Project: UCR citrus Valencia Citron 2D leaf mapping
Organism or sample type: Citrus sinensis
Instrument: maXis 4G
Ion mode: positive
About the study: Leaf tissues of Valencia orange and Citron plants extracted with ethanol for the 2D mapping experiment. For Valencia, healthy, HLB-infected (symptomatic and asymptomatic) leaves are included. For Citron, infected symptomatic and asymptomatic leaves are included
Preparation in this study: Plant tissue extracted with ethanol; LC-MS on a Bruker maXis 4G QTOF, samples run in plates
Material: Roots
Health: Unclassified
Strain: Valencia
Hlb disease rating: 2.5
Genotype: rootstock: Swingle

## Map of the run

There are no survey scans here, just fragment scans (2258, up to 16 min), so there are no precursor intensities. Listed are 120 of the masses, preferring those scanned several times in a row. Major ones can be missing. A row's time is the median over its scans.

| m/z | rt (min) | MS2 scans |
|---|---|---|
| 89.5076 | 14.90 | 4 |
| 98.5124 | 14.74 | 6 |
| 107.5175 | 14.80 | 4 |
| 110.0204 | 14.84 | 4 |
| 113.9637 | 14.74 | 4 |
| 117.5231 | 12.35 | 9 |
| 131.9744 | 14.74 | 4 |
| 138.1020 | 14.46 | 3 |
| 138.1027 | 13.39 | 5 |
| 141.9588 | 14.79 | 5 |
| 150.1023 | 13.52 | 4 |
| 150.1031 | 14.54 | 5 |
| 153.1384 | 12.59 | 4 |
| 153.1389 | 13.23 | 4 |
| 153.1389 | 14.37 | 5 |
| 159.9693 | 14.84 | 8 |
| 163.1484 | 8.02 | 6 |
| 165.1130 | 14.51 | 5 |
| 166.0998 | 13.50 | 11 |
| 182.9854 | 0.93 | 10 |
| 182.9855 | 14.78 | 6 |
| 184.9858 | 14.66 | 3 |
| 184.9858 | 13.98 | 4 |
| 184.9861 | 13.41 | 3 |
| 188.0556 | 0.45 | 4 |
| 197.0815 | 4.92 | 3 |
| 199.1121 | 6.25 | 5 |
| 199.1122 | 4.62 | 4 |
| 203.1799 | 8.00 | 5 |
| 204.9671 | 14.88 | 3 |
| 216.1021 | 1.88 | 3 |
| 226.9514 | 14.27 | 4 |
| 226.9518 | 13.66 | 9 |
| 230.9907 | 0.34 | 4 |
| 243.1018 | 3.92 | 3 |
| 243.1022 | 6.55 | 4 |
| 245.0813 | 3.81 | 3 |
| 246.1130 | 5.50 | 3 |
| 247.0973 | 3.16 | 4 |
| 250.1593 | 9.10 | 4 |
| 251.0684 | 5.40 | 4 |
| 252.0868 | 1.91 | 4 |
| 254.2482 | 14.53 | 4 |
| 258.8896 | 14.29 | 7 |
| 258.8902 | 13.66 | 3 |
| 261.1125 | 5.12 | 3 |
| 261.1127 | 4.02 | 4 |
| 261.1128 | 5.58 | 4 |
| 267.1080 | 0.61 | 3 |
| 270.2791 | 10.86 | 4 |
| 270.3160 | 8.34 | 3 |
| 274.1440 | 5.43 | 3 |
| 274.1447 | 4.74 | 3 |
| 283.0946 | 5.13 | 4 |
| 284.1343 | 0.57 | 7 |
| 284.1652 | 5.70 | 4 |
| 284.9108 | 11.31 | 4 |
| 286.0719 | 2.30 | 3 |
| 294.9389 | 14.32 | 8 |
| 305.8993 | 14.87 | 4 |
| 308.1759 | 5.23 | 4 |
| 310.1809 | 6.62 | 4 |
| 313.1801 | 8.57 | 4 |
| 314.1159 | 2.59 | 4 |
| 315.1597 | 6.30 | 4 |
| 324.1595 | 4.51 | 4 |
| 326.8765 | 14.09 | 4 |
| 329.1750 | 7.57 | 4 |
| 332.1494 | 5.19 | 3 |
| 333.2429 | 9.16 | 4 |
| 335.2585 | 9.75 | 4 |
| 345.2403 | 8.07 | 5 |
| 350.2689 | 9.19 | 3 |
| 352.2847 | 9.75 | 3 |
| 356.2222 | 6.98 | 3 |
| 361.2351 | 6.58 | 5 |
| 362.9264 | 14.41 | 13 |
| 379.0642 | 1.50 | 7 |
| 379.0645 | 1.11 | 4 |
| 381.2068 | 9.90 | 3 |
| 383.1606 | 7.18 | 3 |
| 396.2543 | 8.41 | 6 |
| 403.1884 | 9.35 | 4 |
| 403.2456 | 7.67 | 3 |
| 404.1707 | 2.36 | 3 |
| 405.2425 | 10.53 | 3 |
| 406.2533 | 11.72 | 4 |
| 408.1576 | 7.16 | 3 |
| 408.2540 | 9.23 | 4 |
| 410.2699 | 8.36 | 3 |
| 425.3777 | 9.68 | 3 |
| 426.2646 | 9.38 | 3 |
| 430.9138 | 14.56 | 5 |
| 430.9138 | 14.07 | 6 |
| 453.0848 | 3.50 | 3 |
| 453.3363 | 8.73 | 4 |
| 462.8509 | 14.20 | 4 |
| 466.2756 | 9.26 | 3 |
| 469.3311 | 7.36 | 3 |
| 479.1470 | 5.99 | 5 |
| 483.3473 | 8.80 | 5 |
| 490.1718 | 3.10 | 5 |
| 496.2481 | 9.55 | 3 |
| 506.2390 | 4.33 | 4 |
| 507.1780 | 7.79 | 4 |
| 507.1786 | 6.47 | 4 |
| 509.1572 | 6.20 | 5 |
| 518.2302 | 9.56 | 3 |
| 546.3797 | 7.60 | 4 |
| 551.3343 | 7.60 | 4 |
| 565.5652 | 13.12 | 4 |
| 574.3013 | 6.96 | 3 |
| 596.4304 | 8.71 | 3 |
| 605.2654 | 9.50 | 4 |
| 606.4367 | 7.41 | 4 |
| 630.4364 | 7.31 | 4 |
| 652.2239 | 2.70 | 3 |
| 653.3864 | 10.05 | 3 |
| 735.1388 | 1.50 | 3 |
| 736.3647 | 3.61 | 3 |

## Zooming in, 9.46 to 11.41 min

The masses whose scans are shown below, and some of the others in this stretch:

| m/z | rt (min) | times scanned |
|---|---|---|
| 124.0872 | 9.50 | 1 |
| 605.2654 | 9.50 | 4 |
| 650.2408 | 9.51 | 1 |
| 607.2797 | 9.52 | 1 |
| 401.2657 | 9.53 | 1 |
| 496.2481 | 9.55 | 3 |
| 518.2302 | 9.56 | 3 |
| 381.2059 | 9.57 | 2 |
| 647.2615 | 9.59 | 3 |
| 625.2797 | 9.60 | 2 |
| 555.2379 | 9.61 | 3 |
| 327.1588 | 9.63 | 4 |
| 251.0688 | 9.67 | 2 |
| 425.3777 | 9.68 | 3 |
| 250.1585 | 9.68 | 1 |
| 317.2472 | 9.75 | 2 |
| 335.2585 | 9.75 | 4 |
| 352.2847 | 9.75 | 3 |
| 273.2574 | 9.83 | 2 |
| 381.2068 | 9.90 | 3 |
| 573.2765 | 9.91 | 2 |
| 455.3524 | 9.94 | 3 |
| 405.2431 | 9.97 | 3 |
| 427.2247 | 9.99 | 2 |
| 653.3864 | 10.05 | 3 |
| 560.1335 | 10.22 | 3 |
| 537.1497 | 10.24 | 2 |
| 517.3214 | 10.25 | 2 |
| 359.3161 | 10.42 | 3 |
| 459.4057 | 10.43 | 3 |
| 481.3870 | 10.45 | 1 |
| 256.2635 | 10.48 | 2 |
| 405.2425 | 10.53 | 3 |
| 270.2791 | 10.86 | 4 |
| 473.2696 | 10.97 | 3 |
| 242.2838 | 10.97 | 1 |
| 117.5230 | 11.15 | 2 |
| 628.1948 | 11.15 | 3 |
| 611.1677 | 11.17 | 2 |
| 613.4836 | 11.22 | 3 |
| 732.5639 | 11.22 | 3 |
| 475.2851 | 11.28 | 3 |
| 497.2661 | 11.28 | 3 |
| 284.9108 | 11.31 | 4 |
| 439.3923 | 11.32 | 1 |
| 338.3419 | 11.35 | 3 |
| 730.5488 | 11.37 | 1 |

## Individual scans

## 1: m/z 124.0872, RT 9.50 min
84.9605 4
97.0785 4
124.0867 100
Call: Ion formula C6H10N3+; adduct and structure open. This scan alone may not settle the call.

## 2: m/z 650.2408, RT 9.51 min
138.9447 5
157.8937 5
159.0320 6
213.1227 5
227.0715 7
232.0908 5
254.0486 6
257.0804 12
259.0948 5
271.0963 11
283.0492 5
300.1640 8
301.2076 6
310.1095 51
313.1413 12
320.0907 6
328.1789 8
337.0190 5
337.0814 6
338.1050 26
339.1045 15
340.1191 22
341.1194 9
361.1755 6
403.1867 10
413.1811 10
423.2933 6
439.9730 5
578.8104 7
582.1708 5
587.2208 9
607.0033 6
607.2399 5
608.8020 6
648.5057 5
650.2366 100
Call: Ion formula C38H36NO9+; adduct and structure open. This scan alone may not settle the call.

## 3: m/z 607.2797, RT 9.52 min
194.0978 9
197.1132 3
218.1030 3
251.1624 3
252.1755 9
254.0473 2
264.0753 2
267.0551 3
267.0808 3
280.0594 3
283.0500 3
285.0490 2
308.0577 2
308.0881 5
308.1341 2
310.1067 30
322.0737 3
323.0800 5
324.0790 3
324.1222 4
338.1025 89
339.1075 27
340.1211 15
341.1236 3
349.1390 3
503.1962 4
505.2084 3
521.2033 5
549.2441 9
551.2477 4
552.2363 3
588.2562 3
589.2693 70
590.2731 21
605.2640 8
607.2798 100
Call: Tentative composition C37H39N2O6+.
Peaks: m/z 252.1755 C18H22N+; m/z 310.1067 C18H16NO4+; m/z 338.1025 C19H16NO5+; m/z 340.1211 C22H16N2O2+•; m/z 589.2693 C37H37N2O5+ loss of H2O; m/z 607.2798 precursor

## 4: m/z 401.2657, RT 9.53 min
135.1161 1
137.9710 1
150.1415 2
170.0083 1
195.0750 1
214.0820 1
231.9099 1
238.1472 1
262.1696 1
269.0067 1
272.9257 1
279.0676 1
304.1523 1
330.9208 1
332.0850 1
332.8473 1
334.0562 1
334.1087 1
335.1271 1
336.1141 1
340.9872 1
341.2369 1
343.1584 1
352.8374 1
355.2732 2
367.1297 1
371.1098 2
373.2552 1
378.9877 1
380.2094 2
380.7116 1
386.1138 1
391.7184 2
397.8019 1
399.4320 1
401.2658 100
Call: Tentative composition C23H38NaO4+. Another ion of the same compound would help confirm this.

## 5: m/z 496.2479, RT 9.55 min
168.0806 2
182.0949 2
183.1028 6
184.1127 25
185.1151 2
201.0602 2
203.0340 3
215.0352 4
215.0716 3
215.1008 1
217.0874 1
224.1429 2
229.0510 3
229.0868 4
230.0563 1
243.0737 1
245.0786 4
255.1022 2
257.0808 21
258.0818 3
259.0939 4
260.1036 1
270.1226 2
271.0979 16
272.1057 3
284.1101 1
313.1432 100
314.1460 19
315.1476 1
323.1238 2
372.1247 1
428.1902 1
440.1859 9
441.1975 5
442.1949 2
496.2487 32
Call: Tentative composition C32H34NO4+.
Peaks: m/z 183.1028 C10H15O3+; m/z 184.1127 C13H14N+; m/z 215.0352 C12H7O4+; m/z 229.0868 C14H13O3+; m/z 257.0808 C15H13O4+; m/z 271.0979 C16H15O4+; m/z 313.1432 C19H21O4+; m/z 440.1859 C28H26NO4+ loss of C4H8; m/z 496.2487 precursor

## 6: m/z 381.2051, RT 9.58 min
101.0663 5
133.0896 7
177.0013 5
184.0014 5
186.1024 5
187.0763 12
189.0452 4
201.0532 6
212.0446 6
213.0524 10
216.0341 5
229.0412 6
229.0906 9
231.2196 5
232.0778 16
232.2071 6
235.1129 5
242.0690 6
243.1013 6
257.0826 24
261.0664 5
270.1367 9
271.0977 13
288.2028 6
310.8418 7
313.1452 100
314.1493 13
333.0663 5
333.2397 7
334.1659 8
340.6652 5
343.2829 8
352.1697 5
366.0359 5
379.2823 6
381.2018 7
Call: Tentative composition C22H30NaO4+.

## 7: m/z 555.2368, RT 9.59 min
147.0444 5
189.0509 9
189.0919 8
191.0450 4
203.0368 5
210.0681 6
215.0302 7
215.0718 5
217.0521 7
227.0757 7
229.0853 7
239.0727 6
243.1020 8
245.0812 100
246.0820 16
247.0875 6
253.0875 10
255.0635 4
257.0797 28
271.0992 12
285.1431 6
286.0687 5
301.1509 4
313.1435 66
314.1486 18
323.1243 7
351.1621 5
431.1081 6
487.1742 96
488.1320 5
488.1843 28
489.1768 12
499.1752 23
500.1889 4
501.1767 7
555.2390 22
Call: Likely formula C34H34O7 ([M+H]+, ion C34H35O7+).
Peaks: m/z 147.0444 C9H7O2+; m/z 189.0919 C12H13O2+; m/z 229.0853 C14H13O3+; m/z 243.1020 C15H15O3+; m/z 245.0812 C14H13O4+; m/z 313.1435 C19H21O4+; m/z 487.1742 C29H27O7+ loss of C5H8; m/z 488.1843 C29H28O7+•; m/z 499.1752 C30H27O7+ loss of C4H8; m/z 555.2390 precursor

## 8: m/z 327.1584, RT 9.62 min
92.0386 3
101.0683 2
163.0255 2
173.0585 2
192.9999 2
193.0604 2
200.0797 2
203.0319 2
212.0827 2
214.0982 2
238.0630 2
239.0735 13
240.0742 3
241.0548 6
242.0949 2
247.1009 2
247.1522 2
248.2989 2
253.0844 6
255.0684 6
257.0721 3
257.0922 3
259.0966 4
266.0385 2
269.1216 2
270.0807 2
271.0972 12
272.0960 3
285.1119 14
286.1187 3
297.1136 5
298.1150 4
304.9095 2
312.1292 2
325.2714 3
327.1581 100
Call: Tentative composition C20H23O4+. This scan alone may not settle the call.

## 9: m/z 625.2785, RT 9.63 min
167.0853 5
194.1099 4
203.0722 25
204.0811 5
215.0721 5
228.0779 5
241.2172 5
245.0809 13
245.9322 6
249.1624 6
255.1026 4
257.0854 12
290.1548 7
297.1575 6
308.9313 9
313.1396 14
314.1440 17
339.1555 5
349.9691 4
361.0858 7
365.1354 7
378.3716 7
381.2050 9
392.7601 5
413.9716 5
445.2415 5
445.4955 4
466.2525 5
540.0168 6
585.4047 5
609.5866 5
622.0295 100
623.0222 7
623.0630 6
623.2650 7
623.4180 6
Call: Tentative composition C38H41O8+. This scan alone may not settle the call. Some main peaks are unassigned, so the spectrum may be mixed.

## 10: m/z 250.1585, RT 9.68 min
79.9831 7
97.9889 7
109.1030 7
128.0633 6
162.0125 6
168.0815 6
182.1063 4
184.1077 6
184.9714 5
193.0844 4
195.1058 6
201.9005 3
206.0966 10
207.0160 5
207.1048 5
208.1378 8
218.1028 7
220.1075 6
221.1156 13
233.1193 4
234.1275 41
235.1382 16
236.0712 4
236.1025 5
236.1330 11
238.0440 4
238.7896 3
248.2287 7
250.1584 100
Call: Ion formula C18H20N+; adduct and structure open. This scan alone may not settle the call.

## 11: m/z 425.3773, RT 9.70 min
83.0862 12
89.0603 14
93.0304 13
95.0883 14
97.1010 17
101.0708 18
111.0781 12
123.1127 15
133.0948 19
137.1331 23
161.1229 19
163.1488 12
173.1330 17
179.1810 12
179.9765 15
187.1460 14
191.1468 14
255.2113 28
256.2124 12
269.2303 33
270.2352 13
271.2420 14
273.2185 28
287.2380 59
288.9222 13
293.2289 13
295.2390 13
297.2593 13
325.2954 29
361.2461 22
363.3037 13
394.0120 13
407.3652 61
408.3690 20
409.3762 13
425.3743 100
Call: Low-mass fragments fit 173.1330 C13H17+, 163.1488 C12H19+, 137.1331 C10H17+, 101.0708 C4H9N2O+, 97.1010 C7H13+, 89.0603 C4H9O2+, 83.0862 C6H11+. Commonly read as 89.0603 (polyethylene glycol unit), though other structures fit.

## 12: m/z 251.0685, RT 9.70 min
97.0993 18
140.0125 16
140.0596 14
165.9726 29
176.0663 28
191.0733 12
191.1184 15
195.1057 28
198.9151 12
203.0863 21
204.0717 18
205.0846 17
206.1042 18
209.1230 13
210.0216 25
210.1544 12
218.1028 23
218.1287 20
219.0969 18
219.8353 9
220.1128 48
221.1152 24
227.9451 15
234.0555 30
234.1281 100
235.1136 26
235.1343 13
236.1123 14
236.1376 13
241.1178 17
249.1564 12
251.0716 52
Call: Ion formula C14H12NaO3+; adduct and structure open. Another ion of the same compound would help confirm this.

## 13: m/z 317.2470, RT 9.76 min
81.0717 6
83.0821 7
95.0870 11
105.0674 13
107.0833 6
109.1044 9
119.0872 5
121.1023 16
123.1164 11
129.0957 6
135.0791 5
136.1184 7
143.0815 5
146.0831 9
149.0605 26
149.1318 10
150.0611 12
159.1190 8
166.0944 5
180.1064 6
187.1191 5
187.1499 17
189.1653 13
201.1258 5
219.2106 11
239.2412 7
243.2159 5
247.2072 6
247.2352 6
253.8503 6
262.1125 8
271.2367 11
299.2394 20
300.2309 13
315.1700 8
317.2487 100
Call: Tentative composition C21H33O2+.

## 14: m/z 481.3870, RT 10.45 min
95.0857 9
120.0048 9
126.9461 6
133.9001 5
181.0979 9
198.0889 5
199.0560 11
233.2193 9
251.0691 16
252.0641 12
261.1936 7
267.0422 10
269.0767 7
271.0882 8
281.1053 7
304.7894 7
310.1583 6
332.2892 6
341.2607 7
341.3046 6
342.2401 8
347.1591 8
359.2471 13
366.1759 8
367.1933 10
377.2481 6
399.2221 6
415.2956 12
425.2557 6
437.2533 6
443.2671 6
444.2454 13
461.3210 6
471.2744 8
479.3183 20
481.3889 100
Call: Tentative composition C27H54NaO5+. Another ion of the same compound would help confirm this.

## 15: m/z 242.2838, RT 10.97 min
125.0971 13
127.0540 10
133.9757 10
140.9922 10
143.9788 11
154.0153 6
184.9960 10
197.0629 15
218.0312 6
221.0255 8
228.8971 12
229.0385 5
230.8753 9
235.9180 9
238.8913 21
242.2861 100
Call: Tentative composition C16H36N+. This scan alone may not settle the call.

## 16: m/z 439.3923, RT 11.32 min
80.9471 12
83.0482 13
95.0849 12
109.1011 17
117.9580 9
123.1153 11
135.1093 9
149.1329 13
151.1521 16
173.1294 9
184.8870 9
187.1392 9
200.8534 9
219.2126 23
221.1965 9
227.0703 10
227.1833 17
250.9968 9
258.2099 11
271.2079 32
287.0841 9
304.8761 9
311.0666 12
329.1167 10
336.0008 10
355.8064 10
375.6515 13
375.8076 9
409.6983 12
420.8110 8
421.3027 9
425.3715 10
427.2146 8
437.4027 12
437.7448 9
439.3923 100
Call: Low-mass fragments fit 149.1329 C11H17+, 109.1011 C8H13+.

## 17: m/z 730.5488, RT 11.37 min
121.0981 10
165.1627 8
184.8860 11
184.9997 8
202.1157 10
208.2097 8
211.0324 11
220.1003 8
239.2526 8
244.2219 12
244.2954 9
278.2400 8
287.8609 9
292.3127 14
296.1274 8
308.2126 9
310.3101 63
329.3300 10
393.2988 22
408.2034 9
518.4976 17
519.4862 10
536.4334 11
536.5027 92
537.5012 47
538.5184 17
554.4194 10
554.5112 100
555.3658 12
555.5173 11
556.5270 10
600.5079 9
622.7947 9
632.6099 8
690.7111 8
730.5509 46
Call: Tentative composition C40H76NO10+.

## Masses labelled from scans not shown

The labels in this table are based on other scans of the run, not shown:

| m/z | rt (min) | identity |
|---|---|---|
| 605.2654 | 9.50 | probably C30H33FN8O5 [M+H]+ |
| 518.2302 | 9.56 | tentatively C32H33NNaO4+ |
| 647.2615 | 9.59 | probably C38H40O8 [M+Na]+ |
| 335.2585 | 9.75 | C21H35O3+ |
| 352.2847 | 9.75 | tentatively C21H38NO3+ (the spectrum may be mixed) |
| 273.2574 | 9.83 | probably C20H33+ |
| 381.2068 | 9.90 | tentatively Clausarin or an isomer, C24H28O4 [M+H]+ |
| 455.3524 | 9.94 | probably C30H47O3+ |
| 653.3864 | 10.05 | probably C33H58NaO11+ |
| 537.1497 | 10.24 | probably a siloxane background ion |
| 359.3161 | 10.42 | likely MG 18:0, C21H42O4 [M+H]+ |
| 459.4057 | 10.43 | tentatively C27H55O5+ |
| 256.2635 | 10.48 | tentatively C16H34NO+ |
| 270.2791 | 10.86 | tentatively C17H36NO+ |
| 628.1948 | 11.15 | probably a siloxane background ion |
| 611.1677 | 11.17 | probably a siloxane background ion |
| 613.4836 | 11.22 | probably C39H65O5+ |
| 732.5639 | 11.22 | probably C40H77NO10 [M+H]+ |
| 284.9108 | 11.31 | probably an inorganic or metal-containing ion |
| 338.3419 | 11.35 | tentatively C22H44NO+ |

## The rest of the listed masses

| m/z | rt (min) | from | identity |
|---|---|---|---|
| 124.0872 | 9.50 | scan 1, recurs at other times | probably C6H10N3+ (perhaps background, or a peak's tail) |
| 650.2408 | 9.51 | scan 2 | probably C38H36NO9+ |
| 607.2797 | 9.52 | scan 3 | tentatively C37H39N2O6+ |
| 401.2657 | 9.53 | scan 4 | tentatively C23H38NaO4+ |
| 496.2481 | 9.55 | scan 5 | tentatively C32H34NO4+ |
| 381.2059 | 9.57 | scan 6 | tentatively C22H30NaO4+ |
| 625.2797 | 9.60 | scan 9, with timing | probably [M+H]+ of the molecule that gives 647.2615 (C38H40O8) |
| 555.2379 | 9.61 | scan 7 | probably C34H34O7 [M+H]+ |
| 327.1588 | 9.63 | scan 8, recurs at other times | tentatively C20H23O4+ (perhaps background, or a peak's tail) |
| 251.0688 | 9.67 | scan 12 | probably C14H12NaO3+ |
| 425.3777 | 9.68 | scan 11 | not assigned |
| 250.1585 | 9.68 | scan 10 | probably C18H20N+ |
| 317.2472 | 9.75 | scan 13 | tentatively C21H33O2+ |
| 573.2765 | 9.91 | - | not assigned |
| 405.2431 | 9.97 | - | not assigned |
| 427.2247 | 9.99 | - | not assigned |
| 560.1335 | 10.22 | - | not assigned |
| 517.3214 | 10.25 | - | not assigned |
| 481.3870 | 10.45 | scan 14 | tentatively C27H54NaO5+ |
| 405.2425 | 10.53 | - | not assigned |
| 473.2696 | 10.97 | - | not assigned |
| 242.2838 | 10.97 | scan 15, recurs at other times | tentatively C16H36N+ (perhaps background, or a peak's tail) |
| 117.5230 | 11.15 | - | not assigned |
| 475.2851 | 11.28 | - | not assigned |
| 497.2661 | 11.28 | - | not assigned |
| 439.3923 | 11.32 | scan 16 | not assigned |
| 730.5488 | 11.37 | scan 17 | tentatively C40H76NO10+ |

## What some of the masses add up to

- At 9.59 min, 2 masses probably come from one molecule, C38H40O8: 647.2615 [M+Na]+ and 625.2797 [M+H]+.